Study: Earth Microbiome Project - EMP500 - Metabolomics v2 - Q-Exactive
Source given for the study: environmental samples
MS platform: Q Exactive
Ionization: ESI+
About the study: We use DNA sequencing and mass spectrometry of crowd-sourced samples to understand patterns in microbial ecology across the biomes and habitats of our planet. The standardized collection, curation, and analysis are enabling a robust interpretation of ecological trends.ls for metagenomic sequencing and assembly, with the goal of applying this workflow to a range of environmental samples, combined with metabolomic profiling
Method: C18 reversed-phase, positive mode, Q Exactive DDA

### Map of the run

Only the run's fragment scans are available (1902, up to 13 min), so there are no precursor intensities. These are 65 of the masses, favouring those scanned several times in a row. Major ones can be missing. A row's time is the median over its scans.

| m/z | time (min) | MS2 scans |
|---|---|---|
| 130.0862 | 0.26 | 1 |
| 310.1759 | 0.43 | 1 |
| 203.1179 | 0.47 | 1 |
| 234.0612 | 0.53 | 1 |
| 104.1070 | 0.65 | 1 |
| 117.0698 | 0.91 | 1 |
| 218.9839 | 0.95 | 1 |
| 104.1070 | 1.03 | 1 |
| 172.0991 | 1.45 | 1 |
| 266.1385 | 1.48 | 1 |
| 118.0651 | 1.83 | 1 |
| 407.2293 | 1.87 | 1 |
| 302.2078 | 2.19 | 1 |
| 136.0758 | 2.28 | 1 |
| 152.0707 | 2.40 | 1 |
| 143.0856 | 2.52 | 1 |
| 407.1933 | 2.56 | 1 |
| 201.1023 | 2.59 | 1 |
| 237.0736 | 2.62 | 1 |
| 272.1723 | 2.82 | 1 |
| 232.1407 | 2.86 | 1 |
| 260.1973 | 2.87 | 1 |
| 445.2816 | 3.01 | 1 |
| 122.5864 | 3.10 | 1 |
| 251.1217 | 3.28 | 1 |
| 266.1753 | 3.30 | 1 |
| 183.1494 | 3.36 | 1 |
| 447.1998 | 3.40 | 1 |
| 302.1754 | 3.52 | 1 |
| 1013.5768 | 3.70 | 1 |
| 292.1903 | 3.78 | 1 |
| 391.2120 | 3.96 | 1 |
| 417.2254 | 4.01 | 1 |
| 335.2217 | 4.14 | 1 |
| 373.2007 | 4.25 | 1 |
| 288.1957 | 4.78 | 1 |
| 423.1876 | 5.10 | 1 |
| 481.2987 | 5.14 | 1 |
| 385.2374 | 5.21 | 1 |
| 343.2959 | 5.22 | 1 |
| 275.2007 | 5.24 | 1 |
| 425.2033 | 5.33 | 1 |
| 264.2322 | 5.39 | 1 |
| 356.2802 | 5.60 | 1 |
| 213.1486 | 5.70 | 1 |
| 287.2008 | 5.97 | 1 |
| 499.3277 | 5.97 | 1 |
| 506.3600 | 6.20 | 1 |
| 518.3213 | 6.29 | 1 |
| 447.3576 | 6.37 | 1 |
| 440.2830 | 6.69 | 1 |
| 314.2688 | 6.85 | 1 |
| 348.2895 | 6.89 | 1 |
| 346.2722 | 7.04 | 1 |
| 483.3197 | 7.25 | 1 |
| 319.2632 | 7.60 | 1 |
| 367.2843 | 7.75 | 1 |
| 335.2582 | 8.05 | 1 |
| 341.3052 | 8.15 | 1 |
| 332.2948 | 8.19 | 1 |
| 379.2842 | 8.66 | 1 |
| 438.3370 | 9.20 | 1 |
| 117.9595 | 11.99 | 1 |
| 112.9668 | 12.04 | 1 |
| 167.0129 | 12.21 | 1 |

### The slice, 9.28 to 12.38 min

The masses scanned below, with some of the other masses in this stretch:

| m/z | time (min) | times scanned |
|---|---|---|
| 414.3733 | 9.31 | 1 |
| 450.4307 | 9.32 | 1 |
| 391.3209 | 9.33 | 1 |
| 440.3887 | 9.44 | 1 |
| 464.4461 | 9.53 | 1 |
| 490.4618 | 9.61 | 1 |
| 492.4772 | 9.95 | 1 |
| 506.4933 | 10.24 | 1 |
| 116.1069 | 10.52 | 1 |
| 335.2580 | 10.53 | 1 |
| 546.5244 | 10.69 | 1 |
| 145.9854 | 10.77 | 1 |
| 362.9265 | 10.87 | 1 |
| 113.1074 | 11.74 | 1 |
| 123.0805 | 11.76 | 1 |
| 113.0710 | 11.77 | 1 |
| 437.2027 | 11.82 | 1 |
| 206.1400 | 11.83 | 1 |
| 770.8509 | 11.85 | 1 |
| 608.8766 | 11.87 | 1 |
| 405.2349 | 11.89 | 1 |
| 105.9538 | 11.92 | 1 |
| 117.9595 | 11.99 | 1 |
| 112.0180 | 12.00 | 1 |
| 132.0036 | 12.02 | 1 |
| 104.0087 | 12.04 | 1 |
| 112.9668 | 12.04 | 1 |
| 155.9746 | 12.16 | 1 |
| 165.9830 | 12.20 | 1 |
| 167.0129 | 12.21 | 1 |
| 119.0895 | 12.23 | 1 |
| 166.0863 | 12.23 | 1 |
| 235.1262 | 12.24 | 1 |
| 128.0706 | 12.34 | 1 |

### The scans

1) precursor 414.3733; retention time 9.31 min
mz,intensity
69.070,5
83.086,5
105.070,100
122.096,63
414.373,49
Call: Ion C28H48NO+, likely [M+H]+ of C28H47NO; structure open.
Annotated peaks: 414.373 C28H48NO+ precursor; 122.096 C8H12N+; 105.070 C8H9+; 83.086 C6H11+; 69.070 C5H9+

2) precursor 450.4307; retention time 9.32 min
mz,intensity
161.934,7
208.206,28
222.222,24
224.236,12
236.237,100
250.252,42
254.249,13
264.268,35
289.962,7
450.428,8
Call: Lipid: Cer 29:1;O2 (C29H57NO3, [M+H-H2O]+).
Annotated peaks: 450.428 C29H56NO2+ precursor; 264.268 C18H34N+; 250.252 C17H32N+; 236.237 C16H30N+; 224.236 C15H30N+; 222.222 C15H28N+; 208.206 C14H26N+

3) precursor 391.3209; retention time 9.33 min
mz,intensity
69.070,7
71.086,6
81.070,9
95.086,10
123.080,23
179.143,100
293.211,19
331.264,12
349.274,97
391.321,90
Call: Tentative composition C25H43O3+.
Annotated peaks: 391.321 C25H43O3+ precursor; 349.274 C22H37O3+ (loss of C3H6); 331.264 C22H35O2+ (loss of C3H8O); 293.211 C18H29O3+ (loss of C7H14); 179.143 C12H19O+; 123.080 C8H11O+; 95.086 C7H11+; 81.070 C6H9+; 71.086 C5H11+; 69.070 C5H9+

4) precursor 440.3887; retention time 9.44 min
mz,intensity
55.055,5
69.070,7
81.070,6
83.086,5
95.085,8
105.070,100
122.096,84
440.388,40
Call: Ion C30H50NO+, likely [M+H]+ of C30H49NO; structure open.
Annotated peaks: 440.388 C30H50NO+ precursor; 122.096 C8H12N+; 105.070 C8H9+; 95.085 C7H11+; 83.086 C6H11+; 81.070 C6H9+; 69.070 C5H9+; 55.055 C4H7+

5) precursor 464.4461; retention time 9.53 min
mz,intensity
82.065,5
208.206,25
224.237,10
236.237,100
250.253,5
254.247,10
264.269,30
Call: ceramide; Cer 30:1;O2; C30H59NO3; [M+H-H2O]+. Only the total of carbons and double bonds is known.
Annotated peaks: 264.269 C18H34N+; 254.247 C16H32NO+; 250.253 C17H32N+; 236.237 C16H30N+; 224.237 C15H30N+; 208.206 C14H26N+; 82.065 C5H8N+

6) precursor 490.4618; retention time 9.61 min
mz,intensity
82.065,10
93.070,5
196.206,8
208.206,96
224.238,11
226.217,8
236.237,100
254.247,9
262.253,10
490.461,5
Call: Ion C32H60NO2+, likely [M+H-H2O]+ of C32H61NO3; structure open.
Annotated peaks: 490.461 C32H60NO2+ precursor; 262.253 C18H32N+; 254.247 C16H32NO+; 236.237 C16H30N+; 226.217 C14H28NO+; 224.238 C15H30N+; 208.206 C14H26N+; 196.206 C13H26N+; 93.070 C7H9+; 82.065 C5H8N+

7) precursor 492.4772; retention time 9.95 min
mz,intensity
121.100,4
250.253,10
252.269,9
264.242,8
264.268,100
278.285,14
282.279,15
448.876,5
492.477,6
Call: Fragments are those of a ceramide. Mass fits Cer 18:1;O2/14:0, C32H63NO3, as [M+H-H2O]+.
Annotated peaks: 492.477 C32H62NO2+ precursor; 282.279 C18H36NO+; 278.285 C19H36N+; 264.268 C18H34N+; 252.269 C17H34N+; 250.253 C17H32N+; 121.100 C9H13+

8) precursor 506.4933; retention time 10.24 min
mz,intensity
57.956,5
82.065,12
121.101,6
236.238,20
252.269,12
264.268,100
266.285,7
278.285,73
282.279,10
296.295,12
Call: ceramide; Cer 33:1;O2; C33H65NO3; [M+H-H2O]+.
Annotated peaks: 296.295 C19H38NO+; 282.279 C18H36NO+; 278.285 C19H36N+; 266.285 C18H36N+; 264.268 C18H34N+; 252.269 C17H34N+; 236.238 C16H30N+; 121.101 C9H13+; 82.065 C5H8N+

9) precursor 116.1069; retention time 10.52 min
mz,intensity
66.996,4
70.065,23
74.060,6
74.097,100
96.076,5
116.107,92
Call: Ion formula C6H14NO+; adduct and structure open.
Annotated peaks: 116.107 C6H14NO+ precursor; 74.097 C4H12N+ (loss of C2H2O); 74.060 C3H8NO+ (loss of C3H6); 70.065 C4H8N+ (loss of C2H6O)

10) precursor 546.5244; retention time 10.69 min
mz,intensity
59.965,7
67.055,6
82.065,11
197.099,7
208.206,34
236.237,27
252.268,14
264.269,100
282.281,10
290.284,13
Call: ceramide; Cer 36:2;O2; C36H69NO3; [M+H-H2O]+. Only the total of carbons and double bonds is known.
Annotated peaks: 290.284 C20H36N+; 264.269 C18H34N+; 252.268 C17H34N+; 236.237 C16H30N+; 208.206 C14H26N+; 82.065 C5H8N+; 67.055 C5H7+

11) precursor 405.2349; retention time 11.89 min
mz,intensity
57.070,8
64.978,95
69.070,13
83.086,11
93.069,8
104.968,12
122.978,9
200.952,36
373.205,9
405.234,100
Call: Low-mass fragments fit 93.069 C7H9+, 83.086 C6H11+, 69.070 C5H9+, 57.070 C4H9+.

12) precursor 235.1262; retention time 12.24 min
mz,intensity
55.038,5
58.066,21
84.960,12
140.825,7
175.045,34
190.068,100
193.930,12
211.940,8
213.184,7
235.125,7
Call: Ion C13H19N2S+, likely [M+H]+ of C13H18N2S; structure open.
Possible structures for C13H18N2S [M+H]+ (probability): 5-MeS-DMT, CSc1ccc2[nH]cc(CCN(C)C)c2c1, p=26%; CSc1[nH]c2ccccc2c1CCN(C)C (in silico), p=7%; N,N-dimethyl-2-(4-methylsulfanyl-1H-indol-3-yl)ethanamine, CSc1cccc2[nH]cc(CCN(C)C)c12, p=5%; none of these, p=62%
Annotated peaks: 235.125 C13H19N2S+ precursor; 190.068 C11H12NS+ (loss of C2H7N); 175.045 C10H9NS+•; 58.066 C3H8N+

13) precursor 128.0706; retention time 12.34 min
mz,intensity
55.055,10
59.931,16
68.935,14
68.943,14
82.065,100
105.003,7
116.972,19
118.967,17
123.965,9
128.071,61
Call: Ion C6H10NO2+, likely [M+H]+ of C6H9NO2; structure open.
Possible structures for C6H9NO2 [M+H]+ (probability): 2,3,4,5-tetrahydropyridine-2-carboxylic acid, O=C(O)C1CCCC=N1, p=13%; 4-Methylene-proline, C=C1CNC(C(=O)O)C1, p=9%; [(2R)-4-methylidenepyrrolidin-2-yl] formate, C=C1CNC(OC=O)C1, p=5%; none of these, p=73%
Annotated peaks: 128.071 C6H10NO2+ precursor; 82.065 C5H8N+ (loss of CH2O2); 55.055 C4H7+ (loss of C2H3NO2)

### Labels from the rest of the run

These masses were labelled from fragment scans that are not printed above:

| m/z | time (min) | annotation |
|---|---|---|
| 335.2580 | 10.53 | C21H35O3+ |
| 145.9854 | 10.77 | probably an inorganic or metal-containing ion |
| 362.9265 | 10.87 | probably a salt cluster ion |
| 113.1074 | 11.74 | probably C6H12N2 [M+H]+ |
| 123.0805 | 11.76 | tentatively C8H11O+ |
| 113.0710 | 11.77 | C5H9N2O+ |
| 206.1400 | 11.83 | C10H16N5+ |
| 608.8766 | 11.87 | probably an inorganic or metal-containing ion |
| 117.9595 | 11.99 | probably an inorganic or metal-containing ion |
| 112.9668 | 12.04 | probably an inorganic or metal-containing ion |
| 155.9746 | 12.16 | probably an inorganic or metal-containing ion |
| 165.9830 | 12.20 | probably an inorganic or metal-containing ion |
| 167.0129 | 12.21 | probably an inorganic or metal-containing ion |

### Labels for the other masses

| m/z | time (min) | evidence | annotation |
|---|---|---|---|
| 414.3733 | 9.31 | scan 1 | probably C28H47NO [M+H]+ |
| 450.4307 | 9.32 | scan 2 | Cer 29:1;O2, C29H57NO3 [M+H-H2O]+ |
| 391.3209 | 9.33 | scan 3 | tentatively C25H43O3+ |
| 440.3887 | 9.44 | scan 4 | probably C30H49NO [M+H]+ |
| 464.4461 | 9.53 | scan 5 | Cer 30:1;O2, C30H59NO3 [M+H-H2O]+ |
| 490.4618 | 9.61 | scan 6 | probably C32H61NO3 [M+H-H2O]+ |
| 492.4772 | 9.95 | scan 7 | Cer 18:1;O2/14:0, C32H63NO3 [M+H-H2O]+ |
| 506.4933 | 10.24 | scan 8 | Cer 33:1;O2, C33H65NO3 [M+H-H2O]+ |
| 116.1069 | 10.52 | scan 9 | C6H14NO+ |
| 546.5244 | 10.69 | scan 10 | Cer 36:2;O2, C36H69NO3 [M+H-H2O]+ |
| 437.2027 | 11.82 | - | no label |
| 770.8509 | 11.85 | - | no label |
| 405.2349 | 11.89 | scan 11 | no label |
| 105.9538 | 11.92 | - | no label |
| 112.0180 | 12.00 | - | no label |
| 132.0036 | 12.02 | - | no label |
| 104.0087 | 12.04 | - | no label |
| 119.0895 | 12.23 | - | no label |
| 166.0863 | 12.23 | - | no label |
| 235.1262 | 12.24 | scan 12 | probably C13H18N2S [M+H]+ |
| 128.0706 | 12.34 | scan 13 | probably C6H9NO2 [M+H]+ |